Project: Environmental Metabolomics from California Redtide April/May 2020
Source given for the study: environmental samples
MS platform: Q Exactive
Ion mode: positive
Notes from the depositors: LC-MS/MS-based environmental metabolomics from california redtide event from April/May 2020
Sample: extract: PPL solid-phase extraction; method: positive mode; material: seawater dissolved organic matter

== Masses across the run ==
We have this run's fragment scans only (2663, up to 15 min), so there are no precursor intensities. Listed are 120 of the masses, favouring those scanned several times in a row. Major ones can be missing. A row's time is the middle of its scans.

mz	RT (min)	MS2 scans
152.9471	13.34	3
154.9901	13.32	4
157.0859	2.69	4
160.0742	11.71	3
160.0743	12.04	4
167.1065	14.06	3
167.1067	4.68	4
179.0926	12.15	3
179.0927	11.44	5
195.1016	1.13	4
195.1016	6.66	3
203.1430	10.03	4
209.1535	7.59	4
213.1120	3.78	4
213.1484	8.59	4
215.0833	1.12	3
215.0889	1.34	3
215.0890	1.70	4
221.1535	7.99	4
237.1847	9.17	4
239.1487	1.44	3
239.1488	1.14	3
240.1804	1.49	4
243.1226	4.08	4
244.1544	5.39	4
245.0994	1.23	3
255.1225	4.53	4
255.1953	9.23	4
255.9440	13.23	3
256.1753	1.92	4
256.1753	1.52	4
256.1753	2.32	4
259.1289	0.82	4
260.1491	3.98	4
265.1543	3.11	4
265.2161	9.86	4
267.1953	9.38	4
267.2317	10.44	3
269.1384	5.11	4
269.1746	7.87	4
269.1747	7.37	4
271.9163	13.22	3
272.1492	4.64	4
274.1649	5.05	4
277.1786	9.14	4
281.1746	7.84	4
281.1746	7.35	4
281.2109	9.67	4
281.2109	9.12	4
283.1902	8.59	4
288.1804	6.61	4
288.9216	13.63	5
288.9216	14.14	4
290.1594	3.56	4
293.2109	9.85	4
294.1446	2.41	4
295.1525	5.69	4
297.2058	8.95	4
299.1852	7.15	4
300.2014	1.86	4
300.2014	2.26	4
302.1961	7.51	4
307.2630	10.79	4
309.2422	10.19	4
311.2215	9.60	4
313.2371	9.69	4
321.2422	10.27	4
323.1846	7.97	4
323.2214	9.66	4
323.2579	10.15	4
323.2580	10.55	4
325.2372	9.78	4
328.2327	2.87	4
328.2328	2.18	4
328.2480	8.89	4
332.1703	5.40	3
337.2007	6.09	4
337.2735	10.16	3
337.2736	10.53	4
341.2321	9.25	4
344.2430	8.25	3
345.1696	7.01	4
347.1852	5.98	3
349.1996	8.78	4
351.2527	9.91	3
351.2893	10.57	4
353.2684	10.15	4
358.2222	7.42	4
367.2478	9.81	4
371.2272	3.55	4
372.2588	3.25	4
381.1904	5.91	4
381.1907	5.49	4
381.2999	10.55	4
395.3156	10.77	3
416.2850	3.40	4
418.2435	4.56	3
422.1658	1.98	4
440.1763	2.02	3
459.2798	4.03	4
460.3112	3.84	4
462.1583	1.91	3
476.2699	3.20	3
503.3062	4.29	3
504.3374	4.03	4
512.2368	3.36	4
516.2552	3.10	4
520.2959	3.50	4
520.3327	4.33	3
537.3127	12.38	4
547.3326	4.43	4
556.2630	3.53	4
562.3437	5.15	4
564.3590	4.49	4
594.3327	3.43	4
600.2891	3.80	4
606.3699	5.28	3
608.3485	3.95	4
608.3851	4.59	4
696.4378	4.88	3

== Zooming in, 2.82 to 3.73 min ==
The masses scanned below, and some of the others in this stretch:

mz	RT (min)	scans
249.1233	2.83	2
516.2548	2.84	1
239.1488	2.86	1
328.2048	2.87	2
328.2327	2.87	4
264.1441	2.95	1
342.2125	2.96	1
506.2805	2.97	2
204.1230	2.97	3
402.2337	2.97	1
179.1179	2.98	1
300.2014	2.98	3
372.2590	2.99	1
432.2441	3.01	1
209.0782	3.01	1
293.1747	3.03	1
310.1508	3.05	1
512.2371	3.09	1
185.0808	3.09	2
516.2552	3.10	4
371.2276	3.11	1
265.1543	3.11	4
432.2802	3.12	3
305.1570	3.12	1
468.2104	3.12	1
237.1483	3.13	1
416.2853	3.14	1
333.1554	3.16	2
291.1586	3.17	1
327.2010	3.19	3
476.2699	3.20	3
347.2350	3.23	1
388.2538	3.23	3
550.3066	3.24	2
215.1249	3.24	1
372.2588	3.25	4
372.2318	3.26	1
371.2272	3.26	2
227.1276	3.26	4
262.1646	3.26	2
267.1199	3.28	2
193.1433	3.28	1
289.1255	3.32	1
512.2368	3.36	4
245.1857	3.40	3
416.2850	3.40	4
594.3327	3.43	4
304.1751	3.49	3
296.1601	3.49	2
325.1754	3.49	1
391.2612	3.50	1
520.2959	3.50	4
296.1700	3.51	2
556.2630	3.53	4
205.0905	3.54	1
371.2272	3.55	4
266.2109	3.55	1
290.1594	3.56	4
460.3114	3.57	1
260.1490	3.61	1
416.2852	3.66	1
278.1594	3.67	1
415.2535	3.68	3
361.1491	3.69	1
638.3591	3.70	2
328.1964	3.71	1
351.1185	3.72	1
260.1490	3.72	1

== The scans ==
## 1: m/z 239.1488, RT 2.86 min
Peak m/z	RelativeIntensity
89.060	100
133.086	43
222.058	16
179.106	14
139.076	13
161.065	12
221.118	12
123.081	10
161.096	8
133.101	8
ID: [M+H]+ of C10H22O6; a weak lead is pentaethylene glycol, OCCOCCOCCOCCOCCO or something close to it. (p = 0.58).
Peak formulas, by exact mass: 139.076 C8H11O2+; 89.060 C4H9O2+
Structure candidates for C10H22O6 [M+H]+, most likely first: pentaethylene glycol, OCCOCCOCCOCCOCCO (43%); other (57%)

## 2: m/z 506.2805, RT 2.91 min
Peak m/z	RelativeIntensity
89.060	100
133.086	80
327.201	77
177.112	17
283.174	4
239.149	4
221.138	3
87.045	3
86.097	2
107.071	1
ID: C20H44NO13+; most likely C20H40O13 as [M+NH4]+. No structure assigned. (p = 0.96).
Peak formulas, by exact mass: 327.201 C14H31O8+; 177.112 C8H17O4+; 89.060 C4H9O2+
Structure candidates for C20H40O13 [M+NH4]+, most likely first: OCCOCCOCCOCCOCCOCCOCCOC1OC(CO)C(O)C(O)C1O (in silico) (20%); other (80%)

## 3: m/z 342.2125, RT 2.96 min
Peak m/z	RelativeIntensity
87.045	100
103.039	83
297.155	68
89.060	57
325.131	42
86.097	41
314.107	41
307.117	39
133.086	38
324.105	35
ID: The ion is C14H32NO8+. This scan alone may not settle the call. (p = 0.97).
Peak formulas, by exact mass: 297.155 C12H25O8+ loss of C2H7N; 103.039 C4H7O3+; 89.060 C4H9O2+; 87.045 C4H7O2+

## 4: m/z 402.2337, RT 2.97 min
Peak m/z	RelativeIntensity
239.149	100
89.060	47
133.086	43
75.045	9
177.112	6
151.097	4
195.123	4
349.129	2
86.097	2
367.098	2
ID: C16H36NO10+; most likely C16H32O10 as [M+NH4]+. No structure assigned. (p = 0.96). Class: Organooxygen compounds.
Peak formulas, by exact mass: 239.149 C10H23O6+; 177.112 C8H17O4+; 89.060 C4H9O2+; 75.045 C3H7O2+

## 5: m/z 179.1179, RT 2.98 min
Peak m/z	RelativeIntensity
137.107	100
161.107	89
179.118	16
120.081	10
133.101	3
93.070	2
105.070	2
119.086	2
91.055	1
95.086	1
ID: The ion is C10H15N2O+. (p = 1.00). Class: Benzene and substituted derivatives.
Peak formulas, by exact mass: 179.118 C10H15N2O+ (precursor); 161.107 C10H13N2+ loss of H2O; 120.081 C8H10N+ loss of C2H5NO

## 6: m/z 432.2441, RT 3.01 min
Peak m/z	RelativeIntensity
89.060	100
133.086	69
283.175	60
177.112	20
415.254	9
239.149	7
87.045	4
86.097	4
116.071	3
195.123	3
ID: Ion formula probably C17H38NO11+. (p = 0.61).
Peak formulas, by exact mass: 283.175 C12H27O7+; 239.149 C10H23O6+; 177.112 C8H17O4+; 89.060 C4H9O2+; 87.045 C4H7O2+
Structure candidates for C17H34O11 [M+NH4]+, most likely first: OCCOCCOCCOCCOCCOCCOC1OCC(O)C(O)C1O (in silico) (9%); O=C(O)OCCOCCOCCOCCOCCOCCOCCOCCO (8%); OCCOCCOCCOCCOCCOCCOC1OC(CO)C(O)C1O (in silico) (4%); other (79%)

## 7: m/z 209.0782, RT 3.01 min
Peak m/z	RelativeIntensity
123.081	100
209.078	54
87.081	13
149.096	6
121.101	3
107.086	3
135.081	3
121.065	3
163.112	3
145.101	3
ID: C9H14NaO4+; most likely C9H14O4 as [M+Na]+. No structure assigned. (p = 0.77).
Peak formulas, by exact mass: 209.078 C9H14NaO4+ (precursor); 87.081 C5H11O+

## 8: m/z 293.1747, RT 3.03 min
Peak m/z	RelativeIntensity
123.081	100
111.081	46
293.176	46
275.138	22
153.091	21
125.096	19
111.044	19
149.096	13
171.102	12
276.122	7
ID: C17H25O4+; most likely C17H24O4 as [M+H]+. No structure assigned. (p = 0.83).
Peak formulas, by exact mass: 293.176 C17H25O4+ (precursor); 171.102 C9H15O3+; 153.091 C9H13O2+; 125.096 C8H13O+; 111.081 C7H11O+; 111.044 C6H7O2+

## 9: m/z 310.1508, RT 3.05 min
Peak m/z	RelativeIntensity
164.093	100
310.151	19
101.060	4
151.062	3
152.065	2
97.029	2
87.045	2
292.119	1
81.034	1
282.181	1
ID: The ion is C13H20N5O4+. (p = 0.99).
Peak formulas, by exact mass: 310.151 C13H20N5O4+ (precursor); 164.093 C7H10N5+

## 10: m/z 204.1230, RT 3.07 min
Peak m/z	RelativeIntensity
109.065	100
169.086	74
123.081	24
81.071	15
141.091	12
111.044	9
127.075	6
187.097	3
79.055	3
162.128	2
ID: Appears at about the same time as scan 7, and the two masses fit one molecule, C9H14O4, as [M+Na]+ there and [M+NH4]+ here. The ion is then C9H18NO4+.
Peak formulas, by exact mass: 169.086 C9H13O3+ loss of H2O + NH3; 141.091 C8H13O2+ loss of CH5NO2; 127.075 C7H11O2+ loss of C2H7NO2; 111.044 C6H7O2+; 109.065 C7H9O+; 81.071 C6H9+

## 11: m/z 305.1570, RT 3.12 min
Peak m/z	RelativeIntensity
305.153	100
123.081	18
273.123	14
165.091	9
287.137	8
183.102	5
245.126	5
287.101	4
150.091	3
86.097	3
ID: Low-mass fragments fit 86.097 C5H12N+. Possible markers: 86.097 (leucine or isoleucine immonium).

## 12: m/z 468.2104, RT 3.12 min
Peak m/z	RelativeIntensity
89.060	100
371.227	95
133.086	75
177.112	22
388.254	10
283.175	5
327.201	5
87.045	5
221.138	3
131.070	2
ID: Tentatively O=S(=O)(O)OCCOCCOCCOCCOCCOCCOCCOCCO (C16H34O12S, [M+NH4]+). (p = 0.66). Class: Organic sulfuric acids and derivatives.
Peak formulas, by exact mass: 177.112 C8H17O4+; 89.060 C4H9O2+; 87.045 C4H7O2+
Structure candidates for C16H34O12S [M+NH4]+, most likely first: O=S(=O)(O)OCCOCCOCCOCCOCCOCCOCCOCCO (66%); other (34%)

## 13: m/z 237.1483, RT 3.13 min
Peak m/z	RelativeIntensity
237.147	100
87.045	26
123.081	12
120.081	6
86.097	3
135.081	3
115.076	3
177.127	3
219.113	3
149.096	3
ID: Neutral losses: C2H4O2 to 177.127. Low-mass fragments fit 115.076 C6H11O2+, 87.045 C4H7O2+, 86.097 C5H12N+.

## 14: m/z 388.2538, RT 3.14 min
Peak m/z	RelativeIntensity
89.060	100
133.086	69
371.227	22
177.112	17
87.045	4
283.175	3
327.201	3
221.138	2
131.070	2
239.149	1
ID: Tentatively Octaethylene glycol, OCCOCCOCCOCCOCCOCCOCCOCCO (C16H34O9, [M+NH4]+). (p = 0.56). Class: Organooxygen compounds.
Peak formulas, by exact mass: 177.112 C8H17O4+; 89.060 C4H9O2+; 87.045 C4H7O2+
Structure candidates for C16H34O9 [M+NH4]+, most likely first: Octaethylene glycol, OCCOCCOCCOCCOCCOCCOCCOCCO (56%); other (44%)

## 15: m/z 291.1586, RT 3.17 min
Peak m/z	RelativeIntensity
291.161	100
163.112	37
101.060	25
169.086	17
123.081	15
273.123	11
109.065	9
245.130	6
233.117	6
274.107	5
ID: Candidate ion formulas, none certain: C17H23O4+ 0.55. Top candidate: [M+H]+ of C17H22O4. Under C17H23O4+: fragment formulas: 233.117 C14H17O3+, 169.086 C9H13O3+, 163.112 C11H15O+, 109.065 C7H9O+, 101.060 C5H9O2+.

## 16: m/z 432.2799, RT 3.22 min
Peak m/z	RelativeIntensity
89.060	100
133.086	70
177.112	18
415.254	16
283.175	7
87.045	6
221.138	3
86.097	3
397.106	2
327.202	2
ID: Tentatively Nonaethylene glycol, OCCOCCOCCOCCOCCOCCOCCOCCOCCO (C18H38O10, [M+NH4]+). (p = 0.56). Class: Organooxygen compounds.
Peak formulas, by exact mass: 283.175 C12H27O7+; 177.112 C8H17O4+; 89.060 C4H9O2+; 87.045 C4H7O2+
Structure candidates for C18H38O10 [M+NH4]+, most likely first: Nonaethylene glycol, OCCOCCOCCOCCOCCOCCOCCOCCOCCO (56%); other (44%)

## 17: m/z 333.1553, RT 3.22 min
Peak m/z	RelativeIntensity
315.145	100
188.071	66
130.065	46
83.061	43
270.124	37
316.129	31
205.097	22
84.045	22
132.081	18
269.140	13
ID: The ion is C16H21N4O4+. (p = 1.00). Class: Carboxylic acids and derivatives.
Peak formulas, by exact mass: 316.129 C16H18N3O4+ loss of NH3; 270.124 C15H16N3O2+ loss of CH5NO2; 269.140 C15H17N4O+ loss of CH2O2 + H2O; 205.097 C11H13N2O2+; 188.071 C11H10NO2+; 132.081 C9H10N+; 130.065 C9H8N+; 84.045 C4H6NO+; 83.061 C4H7N2+

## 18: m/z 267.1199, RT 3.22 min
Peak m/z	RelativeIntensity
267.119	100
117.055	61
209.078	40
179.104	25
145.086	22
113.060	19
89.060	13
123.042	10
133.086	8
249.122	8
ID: Candidate ion formulas, none certain: C12H20NaO5+ 0.09. Low-mass fragments fit 145.086 C7H13O3+, 117.055 C5H9O3+, 113.060 C6H9O2+, 89.060 C4H9O2+. Possible markers: 89.060 (polyethylene glycol unit).

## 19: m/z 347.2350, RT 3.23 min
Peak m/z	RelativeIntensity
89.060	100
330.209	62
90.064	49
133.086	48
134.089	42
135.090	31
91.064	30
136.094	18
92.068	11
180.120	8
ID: Neutral losses: NH3 to 330.209. Low-mass fragments fit 89.060 C4H9O2+. Possible markers: 89.060 (polyethylene glycol unit).

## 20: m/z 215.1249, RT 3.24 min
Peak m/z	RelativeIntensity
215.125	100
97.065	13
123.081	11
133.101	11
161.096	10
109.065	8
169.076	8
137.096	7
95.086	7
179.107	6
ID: C9H20NaO4+; most likely C9H20O4 as [M+Na]+. No structure assigned. This ion alone may not settle the call. (p = 0.72).
Peak formulas, by exact mass: 215.125 C9H20NaO4+ (precursor); 109.065 C7H9O+; 97.065 C6H9O+; 95.086 C7H11+

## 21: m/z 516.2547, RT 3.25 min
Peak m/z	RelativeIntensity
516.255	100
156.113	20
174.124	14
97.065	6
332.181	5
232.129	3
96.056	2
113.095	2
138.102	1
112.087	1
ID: Low-mass fragments fit 156.113 C7H14N3O+, 112.087 C5H10N3+, 97.065 C6H9O+, 96.056 C4H6N3+.

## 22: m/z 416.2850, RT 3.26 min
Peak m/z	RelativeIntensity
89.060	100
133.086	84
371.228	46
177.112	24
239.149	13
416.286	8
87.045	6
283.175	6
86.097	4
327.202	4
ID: C18H42NO9+; most likely C18H38O9 as [M+NH4]+. No structure assigned. (p = 0.83). Class: Organooxygen compounds.
Peak formulas, by exact mass: 416.286 C18H42NO9+ (precursor); 327.202 C14H31O8+ loss of C4H11NO; 239.149 C10H23O6+; 177.112 C8H17O4+; 89.060 C4H9O2+; 87.045 C4H7O2+
Structure candidates for C18H38O9 [M+NH4]+, most likely first: 3,6,9,12,15,18,21,24-octaoxahexacosan-1-ol, CCOCCOCCOCCOCCOCCOCCOCCOCCO (41%); other (59%)

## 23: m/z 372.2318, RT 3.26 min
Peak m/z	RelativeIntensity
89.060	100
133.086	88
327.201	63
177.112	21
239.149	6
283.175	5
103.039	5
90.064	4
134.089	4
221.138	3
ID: Ion formula probably C17H31N4O5+. The selected precursor is its M+1 isotope peak. (p = 0.63)

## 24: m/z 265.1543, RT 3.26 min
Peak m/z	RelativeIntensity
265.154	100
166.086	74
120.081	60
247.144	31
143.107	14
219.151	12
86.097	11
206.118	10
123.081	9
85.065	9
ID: C14H21N2O3+; most likely C14H20N2O3 as [M+H]+. No structure assigned. This scan alone may not settle the call. (p = 0.76).
Peak formulas, by exact mass: 265.154 C14H21N2O3+ (precursor); 247.144 C14H19N2O2+ loss of H2O; 219.151 C13H19N2O+ loss of CH2O2; 206.118 C12H16NO2+ loss of C2H5NO; 166.086 C9H12NO2+ loss of C5H9NO; 143.107 C8H15O2+; 120.081 C8H10N+; 86.097 C5H12N+; 85.065 C5H9O+

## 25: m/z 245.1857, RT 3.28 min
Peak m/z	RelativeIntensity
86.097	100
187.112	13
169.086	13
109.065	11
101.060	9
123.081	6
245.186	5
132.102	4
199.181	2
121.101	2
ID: [M+H]+ of C12H24N2O3; a weak lead is Leucylleucine, CC(C)CC(N)C(=O)NC(CC(C)C)C(=O)O or something close to it. (p = 0.67). Class: Carboxylic acids and derivatives.
Peak formulas, by exact mass: 245.186 C12H25N2O3+ (precursor); 109.065 C7H9O+; 101.060 C5H9O2+; 86.097 C5H12N+

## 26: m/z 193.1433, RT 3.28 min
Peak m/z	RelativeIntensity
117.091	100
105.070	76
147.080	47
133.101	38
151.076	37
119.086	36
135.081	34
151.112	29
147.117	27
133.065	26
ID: Appears at about the same time as scan 20, and together they fit one molecule, C9H20O4, as [M+Na]+ there and [M+H]+ here. The ion is then C9H21O4+.

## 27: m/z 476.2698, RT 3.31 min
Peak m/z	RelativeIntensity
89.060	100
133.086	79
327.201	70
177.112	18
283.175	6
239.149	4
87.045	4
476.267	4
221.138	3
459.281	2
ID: C19H42NO12+; most likely C19H38O12 as [M+NH4]+. No structure assigned. (p = 0.79).
Peak formulas, by exact mass: 476.267 C19H42NO12+ (precursor); 327.201 C14H31O8+; 283.175 C12H27O7+; 177.112 C8H17O4+; 89.060 C4H9O2+
Structure candidates for C19H38O12 [M+NH4]+, most likely first: OCCOCCOCCOCCOCCOCCOCCOC1OCC(O)C(O)C1O (in silico) (14%); OCCOCCOCCOCCOCCOCCOCCOC1OC(CO)C(O)C1O (in silico) (3%); other (83%)

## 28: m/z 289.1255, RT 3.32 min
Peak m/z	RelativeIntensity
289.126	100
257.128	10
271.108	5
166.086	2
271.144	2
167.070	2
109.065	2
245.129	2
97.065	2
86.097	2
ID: Low-mass fragments fit 109.065 C7H9O+, 97.065 C6H9O+, 86.097 C5H12N+.

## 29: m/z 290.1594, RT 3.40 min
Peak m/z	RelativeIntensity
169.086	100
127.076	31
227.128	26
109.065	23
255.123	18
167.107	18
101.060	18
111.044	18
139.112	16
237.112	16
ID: C13H24NO6+; most likely C13H20O6 as [M+NH4]+. No structure assigned. (p = 0.89).
Peak formulas, by exact mass: 255.123 C13H19O5+ loss of H2O + NH3; 237.112 C13H17O4+ loss of 2 H2O + NH3; 227.128 C12H19O4+ loss of CH5NO2; 169.086 C9H13O3+; 167.107 C10H15O2+; 139.112 C9H15O+; 127.076 C7H11O2+; 111.044 C6H7O2+; 109.065 C7H9O+; 101.060 C5H9O2+
Structure candidates for C13H20O6 [M+NH4]+, most likely first: 6,8-dioxotridecanedioic acid, O=C(O)CCCCC(=O)CC(=O)CCCCC(=O)O (5%); CCC1CC(=O)OC(C)CC(=O)OC(C)CC(=O)O1 (3%); CC(C)(CC(=O)CC(=O)CC(C)(C)C(=O)O)C(=O)O (in silico) (3%); other (89%)

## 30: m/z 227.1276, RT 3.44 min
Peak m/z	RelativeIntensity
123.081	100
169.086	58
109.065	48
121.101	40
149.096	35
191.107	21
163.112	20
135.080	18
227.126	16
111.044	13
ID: C12H19O4+; most likely C12H18O4 as [M+H]+. No structure assigned. (p = 0.86).
Peak formulas, by exact mass: 227.126 C12H19O4+ (precursor); 191.107 C12H15O2+ loss of 2 H2O; 169.086 C9H13O3+ loss of C3H6O; 163.112 C11H15O+ loss of CH2O2 + H2O; 111.044 C6H7O2+; 109.065 C7H9O+

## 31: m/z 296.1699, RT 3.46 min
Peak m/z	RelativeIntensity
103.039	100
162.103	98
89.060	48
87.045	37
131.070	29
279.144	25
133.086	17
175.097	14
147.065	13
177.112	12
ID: Neutral losses: NH3 to 279.144. Low-mass fragments fit 131.070 C6H11O3+, 103.039 C4H7O3+, 89.060 C4H9O2+, 87.045 C4H7O2+. Possible markers: 89.060 (polyethylene glycol unit).

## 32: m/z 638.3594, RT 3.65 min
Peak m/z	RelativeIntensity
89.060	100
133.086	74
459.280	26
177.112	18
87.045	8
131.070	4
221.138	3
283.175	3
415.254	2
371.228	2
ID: C26H56NO16+; most likely C26H52O16 as [M+NH4]+. No structure assigned. (p = 0.97). Class: Organooxygen compounds.
Peak formulas, by exact mass: 459.280 C20H43O11+; 177.112 C8H17O4+; 89.060 C4H9O2+; 87.045 C4H7O2+
Structure candidates for C26H52O16 [M+NH4]+, most likely first: OCCOCCOCCOCCOCCOCCOCCOCCOCCOCCOC1OC(CO)C(O)C(O)C1O (in silico) (18%); OCCOCCOCCOCCOCCOCCOCCOCCOCCOCCOCC1OC(O)C(O)C(O)C1O (4%); other (78%)

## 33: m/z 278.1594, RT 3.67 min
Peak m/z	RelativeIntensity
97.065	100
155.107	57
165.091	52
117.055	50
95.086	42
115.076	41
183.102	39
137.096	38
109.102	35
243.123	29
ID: The ion is C12H24NO6+. (p = 1.00).
Peak formulas, by exact mass: 243.123 C12H19O5+ loss of H2O + NH3; 183.102 C10H15O3+; 165.091 C10H13O2+; 155.107 C9H15O2+; 117.055 C5H9O3+; 115.076 C6H11O2+; 109.102 C8H13+; 97.065 C6H9O+; 95.086 C7H11+

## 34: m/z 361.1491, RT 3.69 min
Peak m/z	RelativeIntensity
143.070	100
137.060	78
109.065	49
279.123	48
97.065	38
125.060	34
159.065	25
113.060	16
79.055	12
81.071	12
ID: C16H25O9+; most likely C16H24O9 as [M+H]+. No structure assigned. (p = 0.86).
Peak formulas, by exact mass: 279.123 C15H19O5+; 159.065 C7H11O4+; 143.070 C7H11O3+; 137.060 C8H9O2+; 125.060 C7H9O2+; 113.060 C6H9O2+; 109.065 C7H9O+; 97.065 C6H9O+; 81.071 C6H9+; 79.055 C6H7+

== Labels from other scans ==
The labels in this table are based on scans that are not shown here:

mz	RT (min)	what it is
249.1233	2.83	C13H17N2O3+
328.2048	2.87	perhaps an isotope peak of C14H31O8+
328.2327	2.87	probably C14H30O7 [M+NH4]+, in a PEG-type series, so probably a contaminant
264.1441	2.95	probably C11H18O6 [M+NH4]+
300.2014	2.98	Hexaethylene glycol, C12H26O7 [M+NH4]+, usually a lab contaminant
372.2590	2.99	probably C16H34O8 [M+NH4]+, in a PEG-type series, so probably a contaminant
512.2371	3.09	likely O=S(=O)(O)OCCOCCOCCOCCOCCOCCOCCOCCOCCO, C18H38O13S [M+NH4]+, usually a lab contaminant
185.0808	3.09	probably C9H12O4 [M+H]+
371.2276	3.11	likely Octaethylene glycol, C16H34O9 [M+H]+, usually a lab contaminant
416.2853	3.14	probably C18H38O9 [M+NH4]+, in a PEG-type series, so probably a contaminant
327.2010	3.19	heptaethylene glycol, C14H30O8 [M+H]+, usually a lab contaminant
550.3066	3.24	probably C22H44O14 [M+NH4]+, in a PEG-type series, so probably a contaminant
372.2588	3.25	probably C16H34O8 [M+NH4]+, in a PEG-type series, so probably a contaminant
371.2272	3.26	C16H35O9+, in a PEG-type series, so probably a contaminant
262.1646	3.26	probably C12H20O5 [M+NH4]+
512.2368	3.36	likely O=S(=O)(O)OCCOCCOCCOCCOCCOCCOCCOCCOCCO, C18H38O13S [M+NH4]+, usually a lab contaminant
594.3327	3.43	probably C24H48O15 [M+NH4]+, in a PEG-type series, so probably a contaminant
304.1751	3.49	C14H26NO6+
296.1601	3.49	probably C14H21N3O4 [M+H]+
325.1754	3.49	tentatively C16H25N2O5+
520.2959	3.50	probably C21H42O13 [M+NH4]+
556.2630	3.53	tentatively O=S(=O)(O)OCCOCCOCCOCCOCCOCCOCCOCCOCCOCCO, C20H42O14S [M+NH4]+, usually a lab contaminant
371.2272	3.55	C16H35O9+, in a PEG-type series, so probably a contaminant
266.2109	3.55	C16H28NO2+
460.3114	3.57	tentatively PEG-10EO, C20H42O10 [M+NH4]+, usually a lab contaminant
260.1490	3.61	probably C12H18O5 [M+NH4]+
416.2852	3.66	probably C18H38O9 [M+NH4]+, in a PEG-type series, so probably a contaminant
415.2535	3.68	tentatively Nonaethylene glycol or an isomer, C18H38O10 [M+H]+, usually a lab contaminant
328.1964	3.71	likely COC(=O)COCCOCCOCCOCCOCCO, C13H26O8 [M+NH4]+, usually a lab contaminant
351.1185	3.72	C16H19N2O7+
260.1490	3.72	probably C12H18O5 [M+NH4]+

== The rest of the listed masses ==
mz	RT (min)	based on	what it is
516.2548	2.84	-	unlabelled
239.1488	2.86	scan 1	tentatively pentaethylene glycol or an isomer, C10H22O6 [M+H]+, usually a lab contaminant
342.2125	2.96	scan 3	probably C14H32NO8+
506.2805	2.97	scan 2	probably C20H40O13 [M+NH4]+, in a PEG-type series, so probably a contaminant
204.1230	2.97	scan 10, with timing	probably [M+NH4]+ of the molecule that gives 209.0782 (C9H14O4)
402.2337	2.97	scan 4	probably C16H32O10 [M+NH4]+
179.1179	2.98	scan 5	C10H15N2O+
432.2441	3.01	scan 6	tentatively C17H38NO11+
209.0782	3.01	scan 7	probably C9H14O4 [M+Na]+
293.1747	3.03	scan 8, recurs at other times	probably C17H24O4 [M+H]+ (perhaps background, or a peak's tail)
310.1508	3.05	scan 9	C13H20N5O4+
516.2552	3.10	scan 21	unlabelled
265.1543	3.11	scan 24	probably C14H20N2O3 [M+H]+
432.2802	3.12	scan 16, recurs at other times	tentatively Nonaethylene glycol, C18H38O10 [M+NH4]+, usually a lab contaminant (perhaps background, or a peak's tail)
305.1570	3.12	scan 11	unlabelled
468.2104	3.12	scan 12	tentatively O=S(=O)(O)OCCOCCOCCOCCOCCOCCOCCOCCO, C16H34O12S [M+NH4]+, usually a lab contaminant
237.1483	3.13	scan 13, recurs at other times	unlabelled (perhaps background, or a peak's tail)
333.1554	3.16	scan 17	C16H21N4O4+
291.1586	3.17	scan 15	unlabelled
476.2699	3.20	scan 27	probably C19H38O12 [M+NH4]+
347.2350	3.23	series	probably an ethoxylated polymer, one of a series 44.026 Da apart in neutral mass
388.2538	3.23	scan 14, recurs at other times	tentatively Octaethylene glycol, C16H34O9 [M+NH4]+, usually a lab contaminant (perhaps background, or a peak's tail)
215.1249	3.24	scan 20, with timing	probably [M+Na]+ of the molecule that gives 193.1433 (C9H20O4)
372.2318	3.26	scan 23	perhaps an isotope peak of C17H31N4O5+
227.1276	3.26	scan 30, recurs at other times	probably C12H18O4 [M+H]+ (perhaps background, or a peak's tail)
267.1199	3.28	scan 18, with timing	probably [M+Na]+ of the molecule that gives 262.1646 (C12H20O5)
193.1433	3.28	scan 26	probably C9H20O4 [M+H]+
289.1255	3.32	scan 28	unlabelled
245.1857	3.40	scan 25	tentatively Leucylleucine or an isomer, C12H24N2O3 [M+H]+
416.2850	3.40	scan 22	probably C18H38O9 [M+NH4]+, in a PEG-type series, so probably a contaminant
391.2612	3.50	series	probably an ethoxylated polymer, one of a series 44.026 Da apart in neutral mass
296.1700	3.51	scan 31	unlabelled
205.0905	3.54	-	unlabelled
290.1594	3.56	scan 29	probably C13H20O6 [M+NH4]+
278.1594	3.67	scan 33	C12H24NO6+
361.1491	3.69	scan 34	probably C16H24O9 [M+H]+
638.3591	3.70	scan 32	probably C26H52O16 [M+NH4]+, in a PEG-type series, so probably a contaminant

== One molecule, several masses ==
- At 3.01 min, 2 masses probably come from one molecule, C9H14O4: 209.0782 [M+Na]+ and 204.1230 [M+NH4]+.
- At 3.26 min, 2 masses probably come from one molecule, C12H20O5: 262.1646 [M+NH4]+ and 267.1199 [M+Na]+.
- At 3.28 min, 2 masses probably come from one molecule, C9H20O4: 193.1433 [M+H]+ and 215.1249 [M+Na]+.